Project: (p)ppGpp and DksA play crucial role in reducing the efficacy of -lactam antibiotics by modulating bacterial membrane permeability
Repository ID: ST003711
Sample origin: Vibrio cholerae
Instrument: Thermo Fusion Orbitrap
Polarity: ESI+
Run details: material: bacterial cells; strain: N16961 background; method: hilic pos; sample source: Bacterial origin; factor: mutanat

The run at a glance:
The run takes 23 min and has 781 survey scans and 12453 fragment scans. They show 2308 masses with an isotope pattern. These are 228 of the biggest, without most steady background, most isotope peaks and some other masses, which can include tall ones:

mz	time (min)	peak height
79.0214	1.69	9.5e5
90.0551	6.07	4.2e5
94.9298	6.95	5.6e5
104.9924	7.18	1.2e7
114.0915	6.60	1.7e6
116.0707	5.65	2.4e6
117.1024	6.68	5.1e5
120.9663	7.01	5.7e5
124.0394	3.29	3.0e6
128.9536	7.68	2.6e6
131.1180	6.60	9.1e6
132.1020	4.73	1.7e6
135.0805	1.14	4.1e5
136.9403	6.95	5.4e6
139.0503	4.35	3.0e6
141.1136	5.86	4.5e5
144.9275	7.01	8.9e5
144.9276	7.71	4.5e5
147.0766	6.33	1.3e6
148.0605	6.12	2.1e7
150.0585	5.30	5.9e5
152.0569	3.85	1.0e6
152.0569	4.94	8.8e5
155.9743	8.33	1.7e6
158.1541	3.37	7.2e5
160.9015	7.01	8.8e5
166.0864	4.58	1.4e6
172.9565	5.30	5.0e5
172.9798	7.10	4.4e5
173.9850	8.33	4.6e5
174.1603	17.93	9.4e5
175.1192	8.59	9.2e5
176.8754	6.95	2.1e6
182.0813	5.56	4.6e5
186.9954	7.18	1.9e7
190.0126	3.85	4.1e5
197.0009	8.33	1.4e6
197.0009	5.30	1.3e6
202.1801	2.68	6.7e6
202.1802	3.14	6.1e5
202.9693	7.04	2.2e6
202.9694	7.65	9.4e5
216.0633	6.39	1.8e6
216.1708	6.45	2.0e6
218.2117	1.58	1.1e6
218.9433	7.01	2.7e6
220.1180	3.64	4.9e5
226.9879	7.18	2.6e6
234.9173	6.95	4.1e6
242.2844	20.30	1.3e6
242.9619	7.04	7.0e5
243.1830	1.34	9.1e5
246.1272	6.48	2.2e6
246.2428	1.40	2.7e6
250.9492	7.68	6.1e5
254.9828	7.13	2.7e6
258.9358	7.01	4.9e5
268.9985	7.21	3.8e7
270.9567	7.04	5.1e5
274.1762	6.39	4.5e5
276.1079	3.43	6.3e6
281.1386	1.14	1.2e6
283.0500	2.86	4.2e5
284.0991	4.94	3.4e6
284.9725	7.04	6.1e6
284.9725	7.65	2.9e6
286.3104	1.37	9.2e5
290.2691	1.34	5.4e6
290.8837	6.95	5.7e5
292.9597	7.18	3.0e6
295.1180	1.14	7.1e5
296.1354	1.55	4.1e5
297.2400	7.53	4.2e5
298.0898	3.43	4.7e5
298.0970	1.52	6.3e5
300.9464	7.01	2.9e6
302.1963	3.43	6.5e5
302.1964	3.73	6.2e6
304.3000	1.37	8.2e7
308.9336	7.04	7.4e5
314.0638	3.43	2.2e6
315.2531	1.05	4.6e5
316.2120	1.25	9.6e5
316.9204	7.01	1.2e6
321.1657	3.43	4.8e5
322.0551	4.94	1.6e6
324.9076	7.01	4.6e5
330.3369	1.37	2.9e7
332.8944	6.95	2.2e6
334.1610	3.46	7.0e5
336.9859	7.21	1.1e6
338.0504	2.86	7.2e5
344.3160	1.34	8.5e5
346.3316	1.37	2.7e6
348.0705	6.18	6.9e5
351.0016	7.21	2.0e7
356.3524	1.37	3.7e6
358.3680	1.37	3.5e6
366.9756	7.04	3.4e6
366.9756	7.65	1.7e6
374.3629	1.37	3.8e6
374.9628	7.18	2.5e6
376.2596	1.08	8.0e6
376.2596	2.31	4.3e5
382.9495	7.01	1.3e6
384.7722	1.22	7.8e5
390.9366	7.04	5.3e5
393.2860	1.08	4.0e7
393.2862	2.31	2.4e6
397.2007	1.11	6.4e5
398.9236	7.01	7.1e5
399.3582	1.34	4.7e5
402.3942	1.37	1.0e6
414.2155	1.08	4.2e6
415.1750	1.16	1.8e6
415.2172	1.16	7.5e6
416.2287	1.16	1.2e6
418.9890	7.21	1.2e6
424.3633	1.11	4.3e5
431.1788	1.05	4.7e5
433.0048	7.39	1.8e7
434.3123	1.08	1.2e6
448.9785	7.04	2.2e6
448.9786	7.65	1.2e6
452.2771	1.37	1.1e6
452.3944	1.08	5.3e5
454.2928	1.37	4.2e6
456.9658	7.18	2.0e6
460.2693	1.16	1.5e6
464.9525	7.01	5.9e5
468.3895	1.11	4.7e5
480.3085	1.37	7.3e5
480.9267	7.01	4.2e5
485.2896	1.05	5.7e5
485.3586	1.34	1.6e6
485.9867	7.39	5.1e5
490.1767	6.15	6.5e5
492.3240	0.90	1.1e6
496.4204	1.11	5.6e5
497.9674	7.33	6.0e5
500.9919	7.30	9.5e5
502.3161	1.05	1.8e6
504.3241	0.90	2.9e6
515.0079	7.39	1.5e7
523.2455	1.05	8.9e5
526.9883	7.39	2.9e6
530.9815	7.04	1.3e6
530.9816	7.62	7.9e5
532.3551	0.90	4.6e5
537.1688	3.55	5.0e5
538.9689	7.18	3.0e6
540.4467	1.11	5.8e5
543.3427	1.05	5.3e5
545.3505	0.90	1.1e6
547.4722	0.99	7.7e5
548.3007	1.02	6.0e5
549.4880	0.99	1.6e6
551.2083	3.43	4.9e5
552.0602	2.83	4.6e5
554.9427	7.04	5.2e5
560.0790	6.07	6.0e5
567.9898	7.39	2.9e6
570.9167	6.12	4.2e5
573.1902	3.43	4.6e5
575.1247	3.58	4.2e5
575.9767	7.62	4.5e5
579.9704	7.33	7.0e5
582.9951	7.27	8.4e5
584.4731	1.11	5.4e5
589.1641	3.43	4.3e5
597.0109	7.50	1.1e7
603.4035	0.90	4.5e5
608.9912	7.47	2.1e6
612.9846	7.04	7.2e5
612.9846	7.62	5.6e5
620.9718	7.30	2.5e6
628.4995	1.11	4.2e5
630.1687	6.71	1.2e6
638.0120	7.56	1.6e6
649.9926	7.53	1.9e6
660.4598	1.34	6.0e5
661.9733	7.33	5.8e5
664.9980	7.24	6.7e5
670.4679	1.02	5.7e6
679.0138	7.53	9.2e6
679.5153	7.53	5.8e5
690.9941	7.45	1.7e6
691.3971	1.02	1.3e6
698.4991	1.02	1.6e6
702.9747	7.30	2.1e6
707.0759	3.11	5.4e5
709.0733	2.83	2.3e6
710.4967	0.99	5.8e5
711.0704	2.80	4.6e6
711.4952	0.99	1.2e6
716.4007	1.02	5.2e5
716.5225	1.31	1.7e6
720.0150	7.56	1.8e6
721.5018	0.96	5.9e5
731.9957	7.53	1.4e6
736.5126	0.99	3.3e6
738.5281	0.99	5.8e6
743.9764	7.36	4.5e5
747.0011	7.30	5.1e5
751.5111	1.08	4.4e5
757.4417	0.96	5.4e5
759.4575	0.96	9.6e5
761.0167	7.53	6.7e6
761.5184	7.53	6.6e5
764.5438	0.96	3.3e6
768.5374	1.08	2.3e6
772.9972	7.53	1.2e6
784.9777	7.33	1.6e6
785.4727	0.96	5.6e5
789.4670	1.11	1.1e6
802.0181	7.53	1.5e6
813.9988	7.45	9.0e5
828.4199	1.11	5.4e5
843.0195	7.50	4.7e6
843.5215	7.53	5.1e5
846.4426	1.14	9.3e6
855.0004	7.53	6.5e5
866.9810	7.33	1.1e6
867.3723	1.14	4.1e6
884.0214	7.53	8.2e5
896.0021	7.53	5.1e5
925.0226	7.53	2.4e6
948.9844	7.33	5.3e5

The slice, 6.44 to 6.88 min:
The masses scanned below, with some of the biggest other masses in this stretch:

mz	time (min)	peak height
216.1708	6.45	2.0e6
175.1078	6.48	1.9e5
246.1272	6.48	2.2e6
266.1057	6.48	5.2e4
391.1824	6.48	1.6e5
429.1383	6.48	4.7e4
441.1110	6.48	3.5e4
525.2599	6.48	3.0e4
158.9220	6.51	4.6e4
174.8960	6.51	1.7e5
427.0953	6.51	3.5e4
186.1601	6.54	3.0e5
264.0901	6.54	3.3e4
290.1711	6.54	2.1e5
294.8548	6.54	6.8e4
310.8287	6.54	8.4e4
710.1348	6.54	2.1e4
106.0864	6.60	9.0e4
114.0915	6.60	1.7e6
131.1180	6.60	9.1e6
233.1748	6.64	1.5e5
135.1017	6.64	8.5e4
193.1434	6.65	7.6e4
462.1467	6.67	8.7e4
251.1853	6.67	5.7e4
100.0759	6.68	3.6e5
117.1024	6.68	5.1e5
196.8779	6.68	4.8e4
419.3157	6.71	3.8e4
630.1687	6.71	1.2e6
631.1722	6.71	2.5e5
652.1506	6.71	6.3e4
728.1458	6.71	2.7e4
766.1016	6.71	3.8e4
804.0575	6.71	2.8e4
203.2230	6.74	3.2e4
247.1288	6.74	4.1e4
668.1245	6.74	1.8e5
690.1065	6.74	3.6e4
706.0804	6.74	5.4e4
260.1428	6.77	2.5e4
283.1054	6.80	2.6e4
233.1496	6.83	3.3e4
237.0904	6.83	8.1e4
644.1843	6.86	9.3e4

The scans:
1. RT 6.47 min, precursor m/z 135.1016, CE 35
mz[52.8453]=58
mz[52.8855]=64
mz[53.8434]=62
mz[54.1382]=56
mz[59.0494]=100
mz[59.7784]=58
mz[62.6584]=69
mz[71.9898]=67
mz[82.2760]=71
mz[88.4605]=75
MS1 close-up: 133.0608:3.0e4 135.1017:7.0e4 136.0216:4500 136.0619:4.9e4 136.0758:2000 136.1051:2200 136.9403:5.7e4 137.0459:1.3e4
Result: Ion formula C6H15O3+; adduct and structure open. This scan alone may not settle the call. Much of the strong signal is not assigned to this ion.

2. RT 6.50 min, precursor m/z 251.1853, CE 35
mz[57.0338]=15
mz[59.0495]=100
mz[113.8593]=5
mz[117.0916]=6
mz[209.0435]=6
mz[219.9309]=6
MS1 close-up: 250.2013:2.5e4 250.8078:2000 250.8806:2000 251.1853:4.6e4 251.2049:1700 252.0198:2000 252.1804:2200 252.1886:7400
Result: Tentatively Tetrapropylene glycol, CC(O)COC(C)COC(C)COC(C)CO or a related isomer (C12H26O5, [M+H]+).
Chance of each structure for C12H26O5 [M+H]+: Tetrapropylene glycol, CC(O)COC(C)COC(C)COC(C)CO, p=0.38; CC(O)COCC(C)OC(C)COCC(C)O, p=0.07; 1-[2-[2-(2-hydroxypropoxy)propoxy]propoxy]propan-2-ol, CC(O)COCC(C)OCC(C)OCC(C)O, p=0.06; 3-[3-[3-(3-hydroxypropoxy)propoxy]propoxy]propan-1-ol, OCCCOCCCOCCCOCCCO, p=0.04; none of these, p=0.45
Annotated peaks: 117.0916 C6H13O2+; 59.0495 C3H7O+; 57.0338 C3H5O+

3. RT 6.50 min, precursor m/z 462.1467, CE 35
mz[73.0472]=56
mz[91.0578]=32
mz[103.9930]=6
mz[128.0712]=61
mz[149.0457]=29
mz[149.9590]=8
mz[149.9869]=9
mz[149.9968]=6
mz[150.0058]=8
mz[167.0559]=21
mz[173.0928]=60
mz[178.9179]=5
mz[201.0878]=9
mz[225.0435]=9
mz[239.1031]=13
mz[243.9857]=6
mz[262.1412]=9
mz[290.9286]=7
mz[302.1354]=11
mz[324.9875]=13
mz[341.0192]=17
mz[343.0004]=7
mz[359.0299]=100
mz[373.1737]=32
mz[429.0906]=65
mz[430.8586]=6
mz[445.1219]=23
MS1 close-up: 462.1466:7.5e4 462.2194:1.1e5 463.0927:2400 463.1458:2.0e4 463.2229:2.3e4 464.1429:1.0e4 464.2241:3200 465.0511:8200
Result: Likely siloxane background ion. The spectrum may be mixed.

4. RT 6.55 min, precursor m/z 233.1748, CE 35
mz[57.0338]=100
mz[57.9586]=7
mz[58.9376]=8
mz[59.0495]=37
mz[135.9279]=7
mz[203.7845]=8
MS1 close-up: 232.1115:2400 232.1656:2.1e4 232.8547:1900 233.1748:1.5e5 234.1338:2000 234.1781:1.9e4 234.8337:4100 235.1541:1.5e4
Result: Ion formula C12H25O4+; adduct and structure open.
Chance of each structure: C=CCOCC(C)OCC(C)OCC(C)O as [M+H]+, p=0.05; Tetrapropylene glycol, CC(O)COC(C)COC(C)COC(C)CO as [M+H-H2O]+, p=0.05; none of these, p=0.90
Annotated peaks: 59.0495 C3H7O+; 57.0338 C3H5O+

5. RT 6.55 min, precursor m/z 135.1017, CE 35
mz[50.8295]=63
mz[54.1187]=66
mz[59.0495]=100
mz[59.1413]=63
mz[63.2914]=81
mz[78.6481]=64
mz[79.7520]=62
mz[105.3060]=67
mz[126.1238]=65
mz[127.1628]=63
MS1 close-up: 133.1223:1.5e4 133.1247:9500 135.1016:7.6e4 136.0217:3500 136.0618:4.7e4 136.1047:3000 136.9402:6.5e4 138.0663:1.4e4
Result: Likely formula C6H14O3 ([M+H]+, ion C6H15O3+). Much of the strong signal is not assigned to this ion.

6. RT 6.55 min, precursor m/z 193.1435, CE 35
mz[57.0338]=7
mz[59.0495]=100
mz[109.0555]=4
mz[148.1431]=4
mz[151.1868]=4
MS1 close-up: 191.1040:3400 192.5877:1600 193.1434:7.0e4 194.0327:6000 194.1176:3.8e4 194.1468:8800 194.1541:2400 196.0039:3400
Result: Ion formula C9H21O4+; adduct and structure open.
Chance of each structure for C9H20O4 [M+H]+: 2-[2-(2-hydroxypropoxy)propoxy]propan-1-ol, CC(O)COC(C)COC(C)CO, p=0.22; CC(CO)OCCCOCCCO (in silico), p=0.04; 2-[2-(1-hydroxypropan-2-yloxy)propoxy]propan-1-ol, CC(CO)OCC(C)OC(C)CO, p=0.03; CCOCCC(OCC)OCCO (in silico), p=0.03; none of these, p=0.68
Annotated peaks: 59.0495 C3H7O+; 57.0338 C3H5O+

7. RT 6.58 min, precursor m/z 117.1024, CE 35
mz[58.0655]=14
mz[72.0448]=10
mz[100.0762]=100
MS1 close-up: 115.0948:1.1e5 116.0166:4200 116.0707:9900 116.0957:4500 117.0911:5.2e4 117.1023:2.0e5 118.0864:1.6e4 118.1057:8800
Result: Likely formula C5H12N2O ([M+H]+, ion C5H13N2O+).
Chance of each structure for C5H12N2O [M+H]+: N-monoacetylalkane-alpha,omega-diamine, CC(=O)NCCCN, p=0.36; N-(3-aminopropyl)-N-methylformamide, CN(C=O)CCCN, p=0.07; none of these, p=0.57
Annotated peaks: 100.0762 C5H10NO+ (NH3 lost); 72.0448 C3H6NO+ (C2H7N lost); 58.0655 C3H8N+ (C2H5NO lost)

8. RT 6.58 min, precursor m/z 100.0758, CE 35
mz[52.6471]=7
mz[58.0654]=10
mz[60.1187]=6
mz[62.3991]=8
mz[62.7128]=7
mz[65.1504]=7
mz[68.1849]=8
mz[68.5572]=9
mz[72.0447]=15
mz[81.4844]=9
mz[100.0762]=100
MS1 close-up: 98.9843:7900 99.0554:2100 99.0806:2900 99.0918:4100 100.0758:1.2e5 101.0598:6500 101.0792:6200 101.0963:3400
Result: Comes out with scan 7, and the two masses fit one molecule, C5H12N2O, as [M+H]+ there and [M+H-NH3]+ here. That would make the ion C5H10NO+.

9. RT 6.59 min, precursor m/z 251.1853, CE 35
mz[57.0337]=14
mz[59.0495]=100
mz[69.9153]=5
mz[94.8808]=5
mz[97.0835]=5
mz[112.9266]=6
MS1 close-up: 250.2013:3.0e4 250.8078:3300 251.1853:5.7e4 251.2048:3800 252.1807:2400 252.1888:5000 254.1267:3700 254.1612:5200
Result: [M+H]+ of C12H26O5; best candidate, uncertain: Tetrapropylene glycol, CC(O)COC(C)COC(C)COC(C)CO.
Chance of each structure for C12H26O5 [M+H]+: Tetrapropylene glycol, CC(O)COC(C)COC(C)COC(C)CO, p=0.65; CC(O)COC(C)COCC(C)OCC(C)O, p=0.05; none of these, p=0.30
Annotated peaks: 59.0495 C3H7O+; 57.0337 C3H5O+

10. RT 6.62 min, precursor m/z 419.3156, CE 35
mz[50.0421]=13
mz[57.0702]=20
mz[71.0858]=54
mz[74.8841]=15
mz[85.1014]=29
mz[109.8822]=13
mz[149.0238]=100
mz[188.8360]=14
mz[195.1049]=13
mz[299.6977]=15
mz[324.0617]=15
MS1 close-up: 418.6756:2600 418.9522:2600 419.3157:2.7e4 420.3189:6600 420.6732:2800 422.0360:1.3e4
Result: Candidate ion formulas, none certain: C26H43O4+, score 0.73. Top candidate: [M+H]+ of C26H42O4. Under C26H43O4+: fragments: 149.0238 C8H5O3+, 85.1014 C6H13+, 71.0858 C5H11+, 57.0702 C4H9+.

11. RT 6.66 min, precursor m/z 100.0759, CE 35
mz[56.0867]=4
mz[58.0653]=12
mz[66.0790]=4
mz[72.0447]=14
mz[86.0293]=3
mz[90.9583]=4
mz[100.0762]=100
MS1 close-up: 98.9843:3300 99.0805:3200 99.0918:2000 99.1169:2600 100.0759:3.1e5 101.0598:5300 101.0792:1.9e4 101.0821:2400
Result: Comes out with scan 7, and the two masses fit one molecule, C5H12N2O, as [M+H]+ there and [M+H-NH3]+ here. So this ion is probably C5H10NO+.
Annotated peaks: 100.0762 C5H10NO+ (precursor); 72.0447 C3H6NO+ (C2H4 lost); 58.0653 C3H8N+ (C2H2O lost)

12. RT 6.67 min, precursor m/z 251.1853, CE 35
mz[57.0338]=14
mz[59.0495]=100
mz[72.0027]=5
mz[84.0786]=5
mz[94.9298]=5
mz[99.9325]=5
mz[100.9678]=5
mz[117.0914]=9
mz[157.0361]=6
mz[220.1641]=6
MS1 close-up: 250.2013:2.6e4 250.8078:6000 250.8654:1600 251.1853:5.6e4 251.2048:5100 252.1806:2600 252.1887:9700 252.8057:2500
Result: Tentatively Tetrapropylene glycol, CC(O)COC(C)COC(C)COC(C)CO or a related isomer (C12H26O5, [M+H]+).
Chance of each structure for C12H26O5 [M+H]+: Tetrapropylene glycol, CC(O)COC(C)COC(C)COC(C)CO, p=0.38; CC(O)COCC(C)OC(C)COCC(C)O, p=0.07; 1-[2-[2-(2-hydroxypropoxy)propoxy]propoxy]propan-2-ol, CC(O)COCC(C)OCC(C)OCC(C)O, p=0.06; 3-[3-[3-(3-hydroxypropoxy)propoxy]propoxy]propan-1-ol, OCCCOCCCOCCCOCCCO, p=0.04; none of these, p=0.45
Annotated peaks: 117.0914 C6H13O2+; 59.0495 C3H7O+; 57.0338 C3H5O+

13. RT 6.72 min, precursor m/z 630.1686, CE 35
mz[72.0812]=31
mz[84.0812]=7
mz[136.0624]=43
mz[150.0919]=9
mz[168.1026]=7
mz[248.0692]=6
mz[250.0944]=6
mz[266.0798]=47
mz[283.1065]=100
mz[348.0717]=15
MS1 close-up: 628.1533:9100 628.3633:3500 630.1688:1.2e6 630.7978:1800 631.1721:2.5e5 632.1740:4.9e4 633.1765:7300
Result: Likely formula C19H33N7O13P2 ([M+H]+, ion C19H34N7O13P2+).
Chance of each structure for C19H33N7O13P2 [M+H]+: NCCCCNC1OC(COP(=O)(O)OP(=O)(O)OCC2OC(n3cnc4c(N)ncnc43)C(O)C2O)C(O)C1O (in silico), p=0.14; NCCCCNCC(=O)C(O)C(O)COP(=O)(O)OP(=O)(O)OCC1OC(n2cnc3c(N)ncnc32)C(O)C1O (in silico), p=0.03; none of these, p=0.83
Annotated peaks: 136.0624 C5H6N5+; 84.0812 C5H10N+; 72.0812 C4H10N+

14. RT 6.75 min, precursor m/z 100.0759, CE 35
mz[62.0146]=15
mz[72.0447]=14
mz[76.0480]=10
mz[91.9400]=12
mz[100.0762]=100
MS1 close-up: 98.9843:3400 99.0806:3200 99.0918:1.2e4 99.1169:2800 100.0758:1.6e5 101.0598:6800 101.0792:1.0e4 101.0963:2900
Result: Elutes with scan 7, and the two masses fit one molecule, C5H12N2O, as [M+H]+ there and [M+H-NH3]+ here. So this ion is probably C5H10NO+.

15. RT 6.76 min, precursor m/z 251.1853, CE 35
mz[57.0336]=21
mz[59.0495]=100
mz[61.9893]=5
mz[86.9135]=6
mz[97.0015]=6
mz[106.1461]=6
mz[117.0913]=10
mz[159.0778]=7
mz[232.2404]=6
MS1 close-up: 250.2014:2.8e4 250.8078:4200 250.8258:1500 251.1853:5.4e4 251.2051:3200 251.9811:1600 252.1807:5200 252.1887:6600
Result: Tentatively Tetrapropylene glycol, CC(O)COC(C)COC(C)COC(C)CO or a related isomer (C12H26O5, [M+H]+).
Chance of each structure for C12H26O5 [M+H]+: Tetrapropylene glycol, CC(O)COC(C)COC(C)COC(C)CO, p=0.37; CC(O)COCC(C)OC(C)COCC(C)O, p=0.07; 1-[2-[2-(2-hydroxypropoxy)propoxy]propoxy]propan-2-ol, CC(O)COCC(C)OCC(C)OCC(C)O, p=0.06; 3-[3-[3-(3-hydroxypropoxy)propoxy]propoxy]propan-1-ol, OCCCOCCCOCCCOCCCO, p=0.04; none of these, p=0.46
Annotated peaks: 117.0913 C6H13O2+; 59.0495 C3H7O+; 57.0336 C3H5O+

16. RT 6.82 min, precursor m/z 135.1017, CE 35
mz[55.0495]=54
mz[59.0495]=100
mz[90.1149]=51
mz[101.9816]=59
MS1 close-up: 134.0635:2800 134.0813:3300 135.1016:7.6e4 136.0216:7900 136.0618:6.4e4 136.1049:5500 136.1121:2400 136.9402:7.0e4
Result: Likely formula C6H14O3 ([M+H]+, ion C6H15O3+). Much of the strong signal is not assigned to this ion.

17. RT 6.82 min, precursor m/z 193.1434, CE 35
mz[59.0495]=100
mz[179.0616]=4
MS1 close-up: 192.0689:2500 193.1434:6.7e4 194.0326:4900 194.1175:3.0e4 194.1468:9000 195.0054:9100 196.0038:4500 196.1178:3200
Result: Tentative composition C9H21O4+.
Annotated peaks: 59.0495 C3H7O+

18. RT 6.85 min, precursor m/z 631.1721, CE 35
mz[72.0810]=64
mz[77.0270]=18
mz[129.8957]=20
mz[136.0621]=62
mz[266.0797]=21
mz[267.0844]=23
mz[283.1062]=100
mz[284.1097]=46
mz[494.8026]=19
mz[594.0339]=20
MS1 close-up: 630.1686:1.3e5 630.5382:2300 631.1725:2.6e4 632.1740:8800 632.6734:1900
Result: Likely formula C19H33N7O13P2 ([M+H]+, ion C19H34N7O13P2+). The selected precursor is its M+1 isotope peak.

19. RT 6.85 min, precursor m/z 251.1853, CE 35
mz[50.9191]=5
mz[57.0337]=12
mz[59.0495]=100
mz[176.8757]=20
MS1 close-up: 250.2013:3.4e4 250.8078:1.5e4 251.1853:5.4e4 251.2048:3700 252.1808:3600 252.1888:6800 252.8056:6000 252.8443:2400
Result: [M+H]+ of C12H26O5; best candidate, uncertain: Tetrapropylene glycol, CC(O)COC(C)COC(C)COC(C)CO.
Chance of each structure for C12H26O5 [M+H]+: Tetrapropylene glycol, CC(O)COC(C)COC(C)COC(C)CO, p=0.53; CC(O)COC(C)COCC(C)OCC(C)O, p=0.06; 1-[2-[2-(2-hydroxypropoxy)propoxy]propoxy]propan-2-ol, CC(O)COCC(C)OCC(C)OCC(C)O, p=0.05; CC(O)COCC(C)OC(C)COCC(C)O, p=0.05; 3-[3-[3-(3-hydroxypropoxy)propoxy]propoxy]propan-1-ol, OCCCOCCCOCCCOCCCO, p=0.05; none of these, p=0.26
Annotated peaks: 59.0495 C3H7O+; 57.0337 C3H5O+

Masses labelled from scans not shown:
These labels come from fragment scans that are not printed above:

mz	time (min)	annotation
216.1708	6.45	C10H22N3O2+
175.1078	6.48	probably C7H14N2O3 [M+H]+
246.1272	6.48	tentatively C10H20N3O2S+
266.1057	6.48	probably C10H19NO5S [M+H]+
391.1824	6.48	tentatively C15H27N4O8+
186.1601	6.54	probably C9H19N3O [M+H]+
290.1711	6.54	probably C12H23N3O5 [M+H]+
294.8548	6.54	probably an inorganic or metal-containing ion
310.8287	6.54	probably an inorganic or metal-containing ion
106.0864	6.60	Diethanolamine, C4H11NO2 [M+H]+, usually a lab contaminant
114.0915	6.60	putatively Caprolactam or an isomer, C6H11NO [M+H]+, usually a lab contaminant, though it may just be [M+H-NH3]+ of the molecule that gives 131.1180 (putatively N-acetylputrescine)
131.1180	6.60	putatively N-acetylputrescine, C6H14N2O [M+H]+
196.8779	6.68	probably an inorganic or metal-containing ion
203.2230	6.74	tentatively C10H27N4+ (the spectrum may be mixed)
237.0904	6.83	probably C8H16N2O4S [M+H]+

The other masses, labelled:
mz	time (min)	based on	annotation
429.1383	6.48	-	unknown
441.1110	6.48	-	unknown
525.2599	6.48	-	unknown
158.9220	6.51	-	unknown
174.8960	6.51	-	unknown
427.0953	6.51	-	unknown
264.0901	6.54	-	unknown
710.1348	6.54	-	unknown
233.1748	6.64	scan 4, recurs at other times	C12H25O4+ (perhaps background, or a peak's tail)
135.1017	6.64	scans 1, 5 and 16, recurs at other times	probably C6H14O3 [M+H]+ (the spectrum may be mixed) (perhaps background, or a peak's tail)
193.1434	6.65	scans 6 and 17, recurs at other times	C9H21O4+ (perhaps background, or a peak's tail)
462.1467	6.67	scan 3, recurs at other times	probably a siloxane background ion (perhaps background, or a peak's tail)
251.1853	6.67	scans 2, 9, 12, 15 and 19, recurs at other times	tentatively Tetrapropylene glycol or an isomer, C12H26O5 [M+H]+, usually a lab contaminant (perhaps background, or a peak's tail)
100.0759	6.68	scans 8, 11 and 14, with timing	probably [M+H-NH3]+ of the molecule that gives 117.1024 (C5H12N2O)
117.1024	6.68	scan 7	probably C5H12N2O [M+H]+
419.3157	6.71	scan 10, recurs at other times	unknown (perhaps background, or a peak's tail)
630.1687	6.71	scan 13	probably C19H33N7O13P2 [M+H]+
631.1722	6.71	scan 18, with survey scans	probably an isotope peak of 630.1687
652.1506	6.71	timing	probably [M+Na]+ of the molecule that gives 630.1687 (C19H33N7O13P2)
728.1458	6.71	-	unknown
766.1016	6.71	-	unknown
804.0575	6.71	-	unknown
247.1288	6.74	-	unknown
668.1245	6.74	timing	probably [M+K]+ of the molecule that gives 630.1687 (C19H33N7O13P2)
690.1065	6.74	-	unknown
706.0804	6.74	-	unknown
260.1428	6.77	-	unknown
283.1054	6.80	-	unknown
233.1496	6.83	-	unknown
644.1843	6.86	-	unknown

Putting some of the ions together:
- At 6.68 min, 2 masses probably come from one molecule, C5H12N2O: 117.1024 [M+H]+ and 100.0759 [M+H-NH3]+.
- At 6.71 min, 3 masses probably come from one molecule, C19H33N7O13P2: 630.1687 [M+H]+, 652.1506 [M+Na]+ and 668.1245 [M+K]+.